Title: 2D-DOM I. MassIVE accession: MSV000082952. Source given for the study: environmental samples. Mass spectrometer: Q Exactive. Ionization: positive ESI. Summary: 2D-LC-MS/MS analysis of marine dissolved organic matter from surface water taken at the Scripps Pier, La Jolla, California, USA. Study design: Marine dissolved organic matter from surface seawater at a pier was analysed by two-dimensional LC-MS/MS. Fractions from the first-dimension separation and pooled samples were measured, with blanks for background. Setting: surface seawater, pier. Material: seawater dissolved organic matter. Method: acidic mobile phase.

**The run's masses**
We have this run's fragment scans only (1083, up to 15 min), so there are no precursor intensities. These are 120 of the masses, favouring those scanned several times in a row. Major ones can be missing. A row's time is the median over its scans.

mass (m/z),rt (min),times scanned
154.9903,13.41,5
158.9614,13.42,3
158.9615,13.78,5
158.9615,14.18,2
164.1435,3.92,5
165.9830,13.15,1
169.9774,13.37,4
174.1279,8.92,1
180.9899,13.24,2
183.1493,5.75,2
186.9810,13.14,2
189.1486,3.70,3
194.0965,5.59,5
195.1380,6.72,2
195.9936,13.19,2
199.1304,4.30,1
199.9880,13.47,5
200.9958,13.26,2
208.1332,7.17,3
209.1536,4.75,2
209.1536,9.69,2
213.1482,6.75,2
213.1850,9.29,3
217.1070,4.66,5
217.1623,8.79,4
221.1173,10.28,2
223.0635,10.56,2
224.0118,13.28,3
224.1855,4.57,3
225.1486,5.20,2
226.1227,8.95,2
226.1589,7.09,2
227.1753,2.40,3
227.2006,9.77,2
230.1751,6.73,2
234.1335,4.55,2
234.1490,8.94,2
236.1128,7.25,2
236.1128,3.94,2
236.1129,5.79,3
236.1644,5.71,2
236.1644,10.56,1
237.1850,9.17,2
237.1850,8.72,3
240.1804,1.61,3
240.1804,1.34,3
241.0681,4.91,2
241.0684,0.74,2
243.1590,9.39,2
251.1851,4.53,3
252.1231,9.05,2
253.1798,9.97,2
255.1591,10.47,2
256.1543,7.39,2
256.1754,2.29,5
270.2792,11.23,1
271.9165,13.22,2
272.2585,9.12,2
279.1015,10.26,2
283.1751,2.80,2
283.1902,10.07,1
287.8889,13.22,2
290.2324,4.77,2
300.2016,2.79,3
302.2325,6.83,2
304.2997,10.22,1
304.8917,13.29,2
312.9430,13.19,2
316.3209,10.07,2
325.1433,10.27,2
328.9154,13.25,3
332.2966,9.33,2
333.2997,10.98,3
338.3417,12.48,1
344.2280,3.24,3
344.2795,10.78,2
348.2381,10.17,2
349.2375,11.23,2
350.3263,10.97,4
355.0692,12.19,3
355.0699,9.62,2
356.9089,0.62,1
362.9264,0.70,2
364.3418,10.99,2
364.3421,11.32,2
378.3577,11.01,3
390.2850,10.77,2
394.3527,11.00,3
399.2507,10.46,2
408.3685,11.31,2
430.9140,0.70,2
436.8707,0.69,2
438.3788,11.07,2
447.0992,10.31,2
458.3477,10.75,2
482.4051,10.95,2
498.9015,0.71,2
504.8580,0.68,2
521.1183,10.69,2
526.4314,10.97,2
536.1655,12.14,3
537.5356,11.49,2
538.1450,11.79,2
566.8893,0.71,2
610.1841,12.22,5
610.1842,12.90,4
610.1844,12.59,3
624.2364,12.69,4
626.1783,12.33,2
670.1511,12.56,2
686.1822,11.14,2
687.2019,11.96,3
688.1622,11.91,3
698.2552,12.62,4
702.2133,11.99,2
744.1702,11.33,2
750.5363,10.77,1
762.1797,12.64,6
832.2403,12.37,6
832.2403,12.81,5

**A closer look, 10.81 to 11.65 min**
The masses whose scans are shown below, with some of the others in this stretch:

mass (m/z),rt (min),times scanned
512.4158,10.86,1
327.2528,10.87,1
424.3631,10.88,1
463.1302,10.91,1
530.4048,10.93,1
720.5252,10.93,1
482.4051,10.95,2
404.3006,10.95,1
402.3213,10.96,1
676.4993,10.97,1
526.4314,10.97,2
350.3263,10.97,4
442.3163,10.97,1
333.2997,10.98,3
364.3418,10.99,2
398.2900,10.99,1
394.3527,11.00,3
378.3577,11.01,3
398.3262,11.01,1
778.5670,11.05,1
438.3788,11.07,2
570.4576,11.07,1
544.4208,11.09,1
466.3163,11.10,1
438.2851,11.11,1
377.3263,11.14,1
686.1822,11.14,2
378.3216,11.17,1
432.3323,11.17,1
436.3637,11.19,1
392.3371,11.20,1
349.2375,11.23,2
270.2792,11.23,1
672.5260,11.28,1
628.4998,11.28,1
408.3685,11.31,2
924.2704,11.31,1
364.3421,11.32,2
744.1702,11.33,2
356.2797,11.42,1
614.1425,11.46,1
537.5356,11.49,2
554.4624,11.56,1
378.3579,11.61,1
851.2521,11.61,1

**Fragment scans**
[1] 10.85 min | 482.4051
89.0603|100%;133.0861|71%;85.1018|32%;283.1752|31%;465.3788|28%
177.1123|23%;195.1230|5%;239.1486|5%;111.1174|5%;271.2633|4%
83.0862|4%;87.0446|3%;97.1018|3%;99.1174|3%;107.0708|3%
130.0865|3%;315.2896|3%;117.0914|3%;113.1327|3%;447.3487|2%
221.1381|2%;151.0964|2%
C25H56NO7+; most likely C25H52O7 as [M+NH4]+. No structure assigned. Confidence 0.99. Likely class: Organooxygen compounds.
Fragment ions: 85.1018 C6H13+; 111.1174 C8H15+; 195.1230 C8H19O5+; 239.1486 C10H23O6+; 283.1752 C12H27O7+; 465.3788 C25H53O7+ loss of NH3

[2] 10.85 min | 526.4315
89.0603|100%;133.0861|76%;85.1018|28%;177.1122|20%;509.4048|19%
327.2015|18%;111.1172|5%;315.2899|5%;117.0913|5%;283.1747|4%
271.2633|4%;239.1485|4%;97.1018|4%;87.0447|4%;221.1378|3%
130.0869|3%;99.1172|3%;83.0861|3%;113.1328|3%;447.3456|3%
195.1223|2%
C27H60NO8+; most likely C27H56O8 as [M+NH4]+. No structure assigned. Confidence 0.96. Likely class: Organooxygen compounds.
Fragment ions: 85.1018 C6H13+; 111.1172 C8H15+; 117.0913 C6H13O2+; 283.1747 C12H27O7+; 327.2015 C14H31O8+; 509.4048 C27H57O8+ loss of NH3
Chance of each structure for C27H56O8 [M+NH4]+: CCCCCCCCCCCCCOCCOCCOCCOCCOCCOCCOCCO: 19%; CCCCCCCCCCCC(C)OCCOCCOCCOCCOCCOCCOCCO (in silico): 10%; something else: 71%

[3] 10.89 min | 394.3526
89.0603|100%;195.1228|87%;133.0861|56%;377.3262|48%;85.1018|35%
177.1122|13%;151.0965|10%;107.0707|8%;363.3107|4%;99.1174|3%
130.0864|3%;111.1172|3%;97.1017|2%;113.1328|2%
C21H48NO5+; most likely C21H44O5 as [M+NH4]+. No structure assigned. Confidence 0.94. Likely class: Organooxygen compounds.
Fragment ions: 85.1018 C6H13+; 107.0707 C4H11O3+; 151.0965 C6H15O4+; 195.1228 C8H19O5+; 377.3262 C21H45O5+ loss of NH3
Chance of each structure for C21H44O5 [M+NH4]+: 2-[2-[2-(2-tridecoxyethoxy)ethoxy]ethoxy]ethanol, CCCCCCCCCCCCCOCCOCCOCCOCCO: 13%; 2-[2-[2-(2-tridecan-7-yloxyethoxy)ethoxy]ethoxy]ethanol, CCCCCCC(CCCCCC)OCCOCCOCCOCCO: 6%; CCCCCCCCCCCC(C)OCCOCCOCCOCCO (in silico): 4%; something else: 77%

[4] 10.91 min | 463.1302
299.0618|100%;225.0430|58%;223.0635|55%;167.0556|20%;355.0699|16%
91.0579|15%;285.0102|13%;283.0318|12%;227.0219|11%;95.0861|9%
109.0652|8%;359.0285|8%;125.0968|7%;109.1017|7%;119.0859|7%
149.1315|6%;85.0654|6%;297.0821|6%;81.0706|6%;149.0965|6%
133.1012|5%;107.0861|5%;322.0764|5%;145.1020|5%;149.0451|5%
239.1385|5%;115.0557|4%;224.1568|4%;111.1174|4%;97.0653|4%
Reads as siloxane background ion. Confidence 0.97.

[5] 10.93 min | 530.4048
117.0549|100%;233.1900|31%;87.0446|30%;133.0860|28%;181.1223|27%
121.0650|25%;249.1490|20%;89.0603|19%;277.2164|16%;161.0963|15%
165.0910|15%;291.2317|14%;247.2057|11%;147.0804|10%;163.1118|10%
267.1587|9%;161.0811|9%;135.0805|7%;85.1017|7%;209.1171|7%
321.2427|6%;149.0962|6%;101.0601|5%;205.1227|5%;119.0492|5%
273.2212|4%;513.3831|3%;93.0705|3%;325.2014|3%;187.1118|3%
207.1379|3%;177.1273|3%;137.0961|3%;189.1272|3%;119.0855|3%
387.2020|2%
C29H56NO7+; most likely C29H52O7 as [M+NH4]+. No structure assigned. Confidence 0.87.
Fragment ions: 85.1017 C6H13+; 87.0446 C4H7O2+; 101.0601 C5H9O2+; 117.0549 C5H9O3+; 119.0492 C8H7O+; 121.0650 C8H9O+; 135.0805 C9H11O+; 147.0804 C10H11O+; 149.0962 C10H13O+; 161.0811 C7H13O4+; 161.0963 C11H13O+; 163.1118 C11H15O+; 165.0910 C10H13O2+; 181.1223 C11H17O2+; 205.1227 C13H17O2+; 209.1171 C12H17O3+; 233.1900 C16H25O+; 247.2057 C17H27O+; 249.1490 C15H21O3+; 267.1587 C15H23O4+; 273.2212 C19H29O+; 277.2164 C18H29O2+; 291.2317 C19H31O2+

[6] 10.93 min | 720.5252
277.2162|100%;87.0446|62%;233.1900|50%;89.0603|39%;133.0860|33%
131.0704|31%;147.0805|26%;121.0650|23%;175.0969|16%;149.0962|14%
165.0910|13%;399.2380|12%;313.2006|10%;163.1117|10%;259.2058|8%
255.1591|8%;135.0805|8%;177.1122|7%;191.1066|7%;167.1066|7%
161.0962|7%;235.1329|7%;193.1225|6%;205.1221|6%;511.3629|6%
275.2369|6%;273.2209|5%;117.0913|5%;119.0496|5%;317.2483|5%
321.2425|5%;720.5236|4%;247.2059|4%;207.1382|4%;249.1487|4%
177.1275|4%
C38H74NO11+; most likely C38H70O11 as [M+NH4]+. No structure assigned. Confidence 0.93.
Fragment ions: 87.0446 C4H7O2+; 117.0913 C6H13O2+; 119.0496 C8H7O+; 121.0650 C8H9O+; 131.0704 C6H11O3+; 135.0805 C9H11O+; 147.0805 C10H11O+; 149.0962 C10H13O+; 161.0962 C11H13O+; 163.1117 C11H15O+; 165.0910 C10H13O2+; 167.1066 C10H15O2+; 175.0969 C8H15O4+; 191.1066 C12H15O2+; 193.1225 C12H17O2+; 205.1221 C13H17O2+; 207.1382 C13H19O2+; 233.1900 C16H25O+; 235.1329 C14H19O3+; 247.2059 C17H27O+; 249.1487 C15H21O3+; 255.1591 C14H23O4+; 259.2058 C18H27O+; 275.2369 C19H31O+; 277.2162 C18H29O2+; 313.2006 C17H29O5+; 317.2483 C21H33O2+; 321.2425 C20H33O3+; 720.5236 C38H74NO11+ (precursor)

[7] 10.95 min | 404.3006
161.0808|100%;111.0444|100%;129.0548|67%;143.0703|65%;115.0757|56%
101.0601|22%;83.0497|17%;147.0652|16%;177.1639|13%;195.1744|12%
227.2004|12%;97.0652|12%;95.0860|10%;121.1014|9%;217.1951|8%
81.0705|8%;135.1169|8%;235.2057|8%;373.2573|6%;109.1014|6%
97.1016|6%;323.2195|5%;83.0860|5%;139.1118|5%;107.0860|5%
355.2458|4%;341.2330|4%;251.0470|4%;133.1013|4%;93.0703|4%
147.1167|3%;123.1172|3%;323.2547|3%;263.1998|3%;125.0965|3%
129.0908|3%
C21H42NO6+; most likely C21H38O6 as [M+NH4]+. No structure assigned. Confidence 1.00.
Fragment ions: 81.0705 C6H9+; 83.0497 C5H7O+; 83.0860 C6H11+; 95.0860 C7H11+; 97.0652 C6H9O+; 97.1016 C7H13+; 101.0601 C5H9O2+; 107.0860 C8H11+; 109.1014 C8H13+; 111.0444 C6H7O2+; 115.0757 C6H11O2+; 121.1014 C9H13+; 129.0548 C6H9O3+; 135.1169 C10H15+; 139.1118 C9H15O+; 143.0703 C7H11O3+; 147.0652 C6H11O4+; 161.0808 C7H13O4+; 177.1639 C13H21+; 195.1744 C13H23O+; 217.1951 C16H25+; 227.2004 C14H27O2+; 341.2330 C19H33O5+

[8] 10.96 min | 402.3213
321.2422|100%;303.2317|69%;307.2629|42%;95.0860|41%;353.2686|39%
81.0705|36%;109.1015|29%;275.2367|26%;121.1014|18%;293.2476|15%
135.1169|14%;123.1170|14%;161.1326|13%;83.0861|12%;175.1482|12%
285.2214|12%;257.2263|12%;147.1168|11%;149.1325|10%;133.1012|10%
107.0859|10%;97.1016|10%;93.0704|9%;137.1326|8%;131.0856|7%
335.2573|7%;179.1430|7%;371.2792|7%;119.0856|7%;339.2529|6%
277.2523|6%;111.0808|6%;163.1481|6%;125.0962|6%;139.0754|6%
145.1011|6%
Composition C22H44NO5+; not identified further. Confidence 1.00.
Fragment ions: 81.0705 C6H9+; 83.0861 C6H11+; 93.0704 C7H9+; 95.0860 C7H11+; 97.1016 C7H13+; 107.0859 C8H11+; 109.1015 C8H13+; 111.0808 C7H11O+; 119.0856 C9H11+; 121.1014 C9H13+; 123.1170 C9H15+; 125.0962 C8H13O+; 131.0856 C10H11+; 133.1012 C10H13+; 135.1169 C10H15+; 137.1326 C10H17+; 139.0754 C8H11O2+; 145.1011 C11H13+; 147.1168 C11H15+; 149.1325 C11H17+; 161.1326 C12H17+; 163.1481 C12H19+; 175.1482 C13H19+; 179.1430 C12H19O+; 257.2263 C19H29+; 275.2367 C19H31O+; 277.2523 C19H33O+; 285.2214 C20H29O+; 293.2476 C19H33O2+; 303.2317 C20H31O2+; 307.2629 C20H35O2+; 321.2422 C20H33O3+; 339.2529 C20H35O4+; 353.2686 C21H37O4+; 371.2792 C21H39O5+ loss of CH5N

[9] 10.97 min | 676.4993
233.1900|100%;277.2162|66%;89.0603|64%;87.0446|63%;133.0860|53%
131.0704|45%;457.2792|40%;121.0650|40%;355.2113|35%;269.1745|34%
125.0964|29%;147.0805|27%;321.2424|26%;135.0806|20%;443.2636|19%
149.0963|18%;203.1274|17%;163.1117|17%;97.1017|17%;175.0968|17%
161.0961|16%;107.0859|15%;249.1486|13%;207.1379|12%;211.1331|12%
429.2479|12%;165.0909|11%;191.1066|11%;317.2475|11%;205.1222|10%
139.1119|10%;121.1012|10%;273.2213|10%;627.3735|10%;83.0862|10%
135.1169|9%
C36H70NO10+; most likely C36H66O10 as [M+NH4]+. No structure assigned. Confidence 0.99.
Fragment ions: 83.0862 C6H11+; 87.0446 C4H7O2+; 97.1017 C7H13+; 107.0859 C8H11+; 121.0650 C8H9O+; 121.1012 C9H13+; 125.0964 C8H13O+; 131.0704 C6H11O3+; 135.0806 C9H11O+; 135.1169 C10H15+; 139.1119 C9H15O+; 147.0805 C10H11O+; 149.0963 C10H13O+; 161.0961 C11H13O+; 163.1117 C11H15O+; 165.0909 C10H13O2+; 175.0968 C8H15O4+; 191.1066 C12H15O2+; 203.1274 C10H19O4+; 205.1222 C13H17O2+; 207.1379 C13H19O2+; 211.1331 C12H19O3+; 233.1900 C16H25O+; 249.1486 C15H21O3+; 269.1745 C15H25O4+; 273.2213 C19H29O+; 277.2162 C18H29O2+; 317.2475 C21H33O2+; 321.2424 C20H33O3+; 355.2113 C19H31O6+
Chance of each structure for C36H66O10 [M+NH4]+: CCCCCCCCc1ccc(OCCOCCOCCOCCOCCOCCOCCOCCOCCOCCCC)cc1: 6%; CCCCOCCOCCOCCOCCOCCOCCOCCOCCOCCOc1ccc(C(C)(C)CC(C)(C)C)cc1 (in silico): 6%; CCCCCCCCCCCCc1ccc(OCCOCCOCCOCCOCCOCCOCCOCCOCCO)cc1: 4%; something else: 84%

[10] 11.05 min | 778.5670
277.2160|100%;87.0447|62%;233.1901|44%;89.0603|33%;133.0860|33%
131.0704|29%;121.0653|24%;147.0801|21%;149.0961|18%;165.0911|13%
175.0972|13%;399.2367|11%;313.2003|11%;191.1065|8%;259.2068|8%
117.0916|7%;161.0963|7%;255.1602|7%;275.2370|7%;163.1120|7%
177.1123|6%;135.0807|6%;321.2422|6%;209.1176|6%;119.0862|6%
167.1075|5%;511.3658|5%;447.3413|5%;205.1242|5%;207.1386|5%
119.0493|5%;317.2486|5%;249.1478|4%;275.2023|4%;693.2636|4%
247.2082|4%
Best ion formula, uncertain: C41H80NO12+. Confidence 0.80.
Fragment ions: 87.0447 C4H7O2+; 117.0916 C6H13O2+; 119.0493 C8H7O+; 119.0862 C9H11+; 121.0653 C8H9O+; 131.0704 C6H11O3+; 135.0807 C9H11O+; 147.0801 C10H11O+; 149.0961 C10H13O+; 161.0963 C11H13O+; 163.1120 C11H15O+; 165.0911 C10H13O2+; 167.1075 C10H15O2+; 175.0972 C8H15O4+; 191.1065 C12H15O2+; 207.1386 C13H19O2+; 209.1176 C12H17O3+; 233.1901 C16H25O+; 255.1602 C14H23O4+; 259.2068 C18H27O+; 275.2370 C19H31O+; 277.2160 C18H29O2+; 317.2486 C21H33O2+; 321.2422 C20H33O3+

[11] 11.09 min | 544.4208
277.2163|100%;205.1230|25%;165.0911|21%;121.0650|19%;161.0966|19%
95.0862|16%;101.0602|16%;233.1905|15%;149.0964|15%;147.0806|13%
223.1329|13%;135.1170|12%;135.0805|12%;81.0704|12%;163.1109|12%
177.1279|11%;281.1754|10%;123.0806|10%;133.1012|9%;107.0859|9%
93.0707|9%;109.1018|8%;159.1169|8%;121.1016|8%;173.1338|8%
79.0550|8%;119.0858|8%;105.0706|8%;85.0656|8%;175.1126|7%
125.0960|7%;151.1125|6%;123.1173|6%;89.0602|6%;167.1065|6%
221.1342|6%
C30H58NO7+; most likely C30H54O7 as [M+NH4]+. No structure assigned. Confidence 0.88.
Fragment ions: 79.0550 C6H7+; 81.0704 C6H9+; 85.0656 C5H9O+; 93.0707 C7H9+; 95.0862 C7H11+; 101.0602 C5H9O2+; 105.0706 C8H9+; 107.0859 C8H11+; 109.1018 C8H13+; 119.0858 C9H11+; 121.0650 C8H9O+; 121.1016 C9H13+; 123.0806 C8H11O+; 123.1173 C9H15+; 125.0960 C8H13O+; 133.1012 C10H13+; 135.0805 C9H11O+; 135.1170 C10H15+; 147.0806 C10H11O+; 149.0964 C10H13O+; 151.1125 C10H15O+; 159.1169 C12H15+; 161.0966 C11H13O+; 165.0911 C10H13O2+; 167.1065 C10H15O2+; 173.1338 C13H17+; 175.1126 C12H15O+; 177.1279 C12H17O+; 205.1230 C13H17O2+; 223.1329 C13H19O3+; 233.1905 C16H25O+; 277.2163 C18H29O2+; 281.1754 C16H25O4+

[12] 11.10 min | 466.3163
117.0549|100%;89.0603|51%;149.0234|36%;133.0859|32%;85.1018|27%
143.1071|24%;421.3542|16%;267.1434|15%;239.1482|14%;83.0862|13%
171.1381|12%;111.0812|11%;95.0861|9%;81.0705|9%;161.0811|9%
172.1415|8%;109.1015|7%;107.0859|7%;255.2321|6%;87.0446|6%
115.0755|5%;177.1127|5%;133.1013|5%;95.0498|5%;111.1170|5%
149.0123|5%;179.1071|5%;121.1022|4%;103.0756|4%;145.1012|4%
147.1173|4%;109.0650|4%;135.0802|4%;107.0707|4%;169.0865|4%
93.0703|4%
Best ion formula, uncertain: C26H44NO6+. Confidence 0.88.
Fragment ions: 81.0705 C6H9+; 83.0862 C6H11+; 85.1018 C6H13+; 87.0446 C4H7O2+; 95.0498 C6H7O+; 95.0861 C7H11+; 103.0756 C5H11O2+; 107.0859 C8H11+; 109.0650 C7H9O+; 109.1015 C8H13+; 111.0812 C7H11O+; 111.1170 C8H15+; 115.0755 C6H11O2+; 117.0549 C5H9O3+; 121.1022 C9H13+; 133.1013 C10H13+; 143.1071 C8H15O2+; 145.1012 C11H13+; 147.1173 C11H15+; 149.0234 C8H5O3+; 161.0811 C7H13O4+; 171.1381 C10H19O2+; 179.1071 C11H15O2+; 255.2321 C16H31O2+

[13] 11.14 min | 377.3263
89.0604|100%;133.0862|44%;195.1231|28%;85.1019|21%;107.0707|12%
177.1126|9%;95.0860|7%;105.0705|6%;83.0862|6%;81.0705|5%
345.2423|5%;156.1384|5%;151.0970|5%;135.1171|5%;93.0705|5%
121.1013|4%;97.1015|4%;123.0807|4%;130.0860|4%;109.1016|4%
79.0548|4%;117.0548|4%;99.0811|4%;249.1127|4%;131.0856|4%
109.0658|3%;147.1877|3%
[M+H]+ of C21H44O5; a weak lead is 2-[2-[2-(2-tridecoxyethoxy)ethoxy]ethoxy]ethanol, CCCCCCCCCCCCCOCCOCCOCCOCCO or something close to it. Confidence 0.60.
Fragment ions: 81.0705 C6H9+; 83.0862 C6H11+; 85.1019 C6H13+; 93.0705 C7H9+; 95.0860 C7H11+; 97.1015 C7H13+; 105.0705 C8H9+; 107.0707 C4H11O3+; 109.1016 C8H13+; 121.1013 C9H13+; 123.0807 C8H11O+; 135.1171 C10H15+; 151.0970 C6H15O4+; 195.1231 C8H19O5+

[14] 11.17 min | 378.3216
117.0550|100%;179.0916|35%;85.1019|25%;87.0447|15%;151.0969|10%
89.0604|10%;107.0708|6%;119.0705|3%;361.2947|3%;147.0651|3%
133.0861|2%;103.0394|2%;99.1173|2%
[M+NH4]+ of C20H40O5; a weak lead is methyl 2-[2-(2-tridecoxyethoxy)ethoxy]acetate, CCCCCCCCCCCCCOCCOCCOCC(=O)OC or something close to it. Confidence 0.54.
Fragment ions: 85.1019 C6H13+; 87.0447 C4H7O2+; 107.0708 C4H11O3+; 117.0550 C5H9O3+; 151.0969 C6H15O4+; 179.0916 C7H15O5+

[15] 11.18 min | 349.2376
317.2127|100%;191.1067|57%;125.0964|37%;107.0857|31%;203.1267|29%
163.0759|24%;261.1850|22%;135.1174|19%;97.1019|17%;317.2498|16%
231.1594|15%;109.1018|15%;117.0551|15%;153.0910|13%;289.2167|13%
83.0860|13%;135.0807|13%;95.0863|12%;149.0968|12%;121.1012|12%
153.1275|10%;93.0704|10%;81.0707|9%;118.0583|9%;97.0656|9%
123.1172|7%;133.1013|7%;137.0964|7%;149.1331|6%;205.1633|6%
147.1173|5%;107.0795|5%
C21H33O4+; most likely C21H32O4 as [M+H]+. No structure assigned. Confidence 0.86.
Fragment ions: 81.0707 C6H9+; 83.0860 C6H11+; 93.0704 C7H9+; 95.0863 C7H11+; 97.0656 C6H9O+; 97.1019 C7H13+; 107.0857 C8H11+; 109.1018 C8H13+; 117.0551 C5H9O3+; 121.1012 C9H13+; 123.1172 C9H15+; 125.0964 C8H13O+; 133.1013 C10H13+; 135.0807 C9H11O+; 135.1174 C10H15+; 137.0964 C9H13O+; 147.1173 C11H15+; 149.0968 C10H13O+; 149.1331 C11H17+; 153.0910 C9H13O2+; 153.1275 C10H17O+; 163.0759 C10H11O2+; 191.1067 C12H15O2+; 231.1594 C12H23O4+; 261.1850 C17H25O2+ loss of C4H8O2; 289.2167 C19H29O2+ loss of C2H4O2; 317.2127 C20H29O3+ loss of CH4O

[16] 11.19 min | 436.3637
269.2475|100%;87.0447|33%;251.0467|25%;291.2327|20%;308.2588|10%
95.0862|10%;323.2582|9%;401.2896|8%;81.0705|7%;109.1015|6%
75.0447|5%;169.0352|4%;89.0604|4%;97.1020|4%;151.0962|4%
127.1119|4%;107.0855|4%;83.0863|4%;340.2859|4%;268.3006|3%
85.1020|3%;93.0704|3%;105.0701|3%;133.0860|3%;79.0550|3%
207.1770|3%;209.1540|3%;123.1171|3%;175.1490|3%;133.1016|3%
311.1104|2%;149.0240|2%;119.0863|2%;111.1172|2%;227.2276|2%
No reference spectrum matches. Ranked ion formulas (unconfirmed): C23H50NO6+ 0.27. Small ions: 109.1015 C8H13+, 95.0862 C7H11+, 87.0447 C4H7O2+, 81.0705 C6H9+, 75.0447 C3H7O2+.

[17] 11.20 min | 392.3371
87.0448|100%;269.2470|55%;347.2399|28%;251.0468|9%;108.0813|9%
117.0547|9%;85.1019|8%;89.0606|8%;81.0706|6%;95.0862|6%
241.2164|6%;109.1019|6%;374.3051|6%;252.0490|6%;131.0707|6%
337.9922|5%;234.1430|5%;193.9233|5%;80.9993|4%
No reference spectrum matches. No formula scored well. Small ions: 131.0707 C6H11O3+, 117.0547 C5H9O3+, 109.1019 C8H13+, 108.0813 C7H10N+, 95.0862 C7H11+, 87.0448 C4H7O2+, 85.1019 C6H13+, 81.0706 C6H9+.

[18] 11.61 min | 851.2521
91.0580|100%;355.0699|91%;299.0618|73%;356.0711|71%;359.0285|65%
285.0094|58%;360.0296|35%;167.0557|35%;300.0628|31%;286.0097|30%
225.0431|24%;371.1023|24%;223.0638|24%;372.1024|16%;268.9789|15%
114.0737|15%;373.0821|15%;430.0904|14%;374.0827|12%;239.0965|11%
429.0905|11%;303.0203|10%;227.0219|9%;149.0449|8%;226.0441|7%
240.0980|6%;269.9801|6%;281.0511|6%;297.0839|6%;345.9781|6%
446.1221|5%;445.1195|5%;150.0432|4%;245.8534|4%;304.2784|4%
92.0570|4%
Reads as siloxane background ion. Confidence 0.95.

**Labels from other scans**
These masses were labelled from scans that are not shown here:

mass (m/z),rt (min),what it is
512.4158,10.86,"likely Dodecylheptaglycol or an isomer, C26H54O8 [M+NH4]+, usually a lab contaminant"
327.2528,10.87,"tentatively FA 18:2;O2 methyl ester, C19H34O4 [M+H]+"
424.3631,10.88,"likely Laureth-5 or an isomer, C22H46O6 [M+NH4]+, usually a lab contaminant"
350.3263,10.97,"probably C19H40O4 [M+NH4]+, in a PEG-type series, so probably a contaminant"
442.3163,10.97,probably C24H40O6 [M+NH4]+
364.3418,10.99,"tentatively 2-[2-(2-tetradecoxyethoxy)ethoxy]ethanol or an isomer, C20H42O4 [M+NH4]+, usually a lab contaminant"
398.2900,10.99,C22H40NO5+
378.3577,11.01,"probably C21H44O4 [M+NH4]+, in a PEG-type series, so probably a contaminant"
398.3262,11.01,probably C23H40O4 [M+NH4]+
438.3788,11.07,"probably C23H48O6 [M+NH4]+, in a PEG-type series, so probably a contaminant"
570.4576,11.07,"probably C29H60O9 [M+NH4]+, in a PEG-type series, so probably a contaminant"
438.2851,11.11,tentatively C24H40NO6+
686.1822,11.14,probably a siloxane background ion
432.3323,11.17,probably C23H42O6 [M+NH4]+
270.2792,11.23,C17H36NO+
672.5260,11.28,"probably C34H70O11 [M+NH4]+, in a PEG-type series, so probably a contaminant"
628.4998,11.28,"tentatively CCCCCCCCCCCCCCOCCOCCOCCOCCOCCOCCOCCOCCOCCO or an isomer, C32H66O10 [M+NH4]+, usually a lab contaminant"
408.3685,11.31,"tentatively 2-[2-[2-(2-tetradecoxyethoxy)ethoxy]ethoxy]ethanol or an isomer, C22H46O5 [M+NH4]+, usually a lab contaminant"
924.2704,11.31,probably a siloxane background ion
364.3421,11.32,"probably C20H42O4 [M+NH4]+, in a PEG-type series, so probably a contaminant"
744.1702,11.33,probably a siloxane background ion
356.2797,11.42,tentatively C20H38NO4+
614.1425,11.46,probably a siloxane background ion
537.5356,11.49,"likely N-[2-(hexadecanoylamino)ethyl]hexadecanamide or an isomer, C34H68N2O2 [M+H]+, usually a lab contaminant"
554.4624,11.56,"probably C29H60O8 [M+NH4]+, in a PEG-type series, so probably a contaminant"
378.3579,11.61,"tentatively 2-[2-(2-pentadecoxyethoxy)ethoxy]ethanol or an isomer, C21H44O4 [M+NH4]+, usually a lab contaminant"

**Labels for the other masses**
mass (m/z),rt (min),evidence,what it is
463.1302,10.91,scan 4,probably a siloxane background ion
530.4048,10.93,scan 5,"probably C29H52O7 [M+NH4]+, in a PEG-type series, so probably a contaminant"
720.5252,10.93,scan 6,"probably C38H70O11 [M+NH4]+, in a PEG-type series, so probably a contaminant"
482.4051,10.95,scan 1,"probably C25H52O7 [M+NH4]+, in a PEG-type series, so probably a contaminant"
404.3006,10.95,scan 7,probably C21H38O6 [M+NH4]+
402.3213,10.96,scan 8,C22H44NO5+
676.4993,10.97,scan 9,"probably C36H66O10 [M+NH4]+, in a PEG-type series, so probably a contaminant"
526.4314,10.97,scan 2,"probably C27H56O8 [M+NH4]+, in a PEG-type series, so probably a contaminant"
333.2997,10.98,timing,"probably [M+H]+ of the molecule that gives 350.3263 (C19H40O4), in a PEG-type series, so probably a contaminant"
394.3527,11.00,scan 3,"probably C21H44O5 [M+NH4]+, in a PEG-type series, so probably a contaminant"
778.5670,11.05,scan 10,tentatively C41H80NO12+
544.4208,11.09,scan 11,"probably C30H54O7 [M+NH4]+, in a PEG-type series, so probably a contaminant"
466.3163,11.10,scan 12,tentatively C26H44NO6+
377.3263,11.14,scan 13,"tentatively 2-[2-[2-(2-tridecoxyethoxy)ethoxy]ethoxy]ethanol or an isomer, C21H44O5 [M+H]+, usually a lab contaminant"
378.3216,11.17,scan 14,"tentatively methyl 2-[2-(2-tridecoxyethoxy)ethoxy]acetate or an isomer, C20H40O5 [M+NH4]+, usually a lab contaminant"
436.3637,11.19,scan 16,unknown
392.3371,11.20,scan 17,unknown
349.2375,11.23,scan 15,probably C21H32O4 [M+H]+
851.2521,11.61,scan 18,probably a siloxane background ion

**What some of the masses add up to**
- At 10.97 min, 2 masses probably come from one molecule, C19H40O4, in a PEG-type series, so probably a contaminant: 350.3263 [M+NH4]+ and 333.2997 [M+H]+.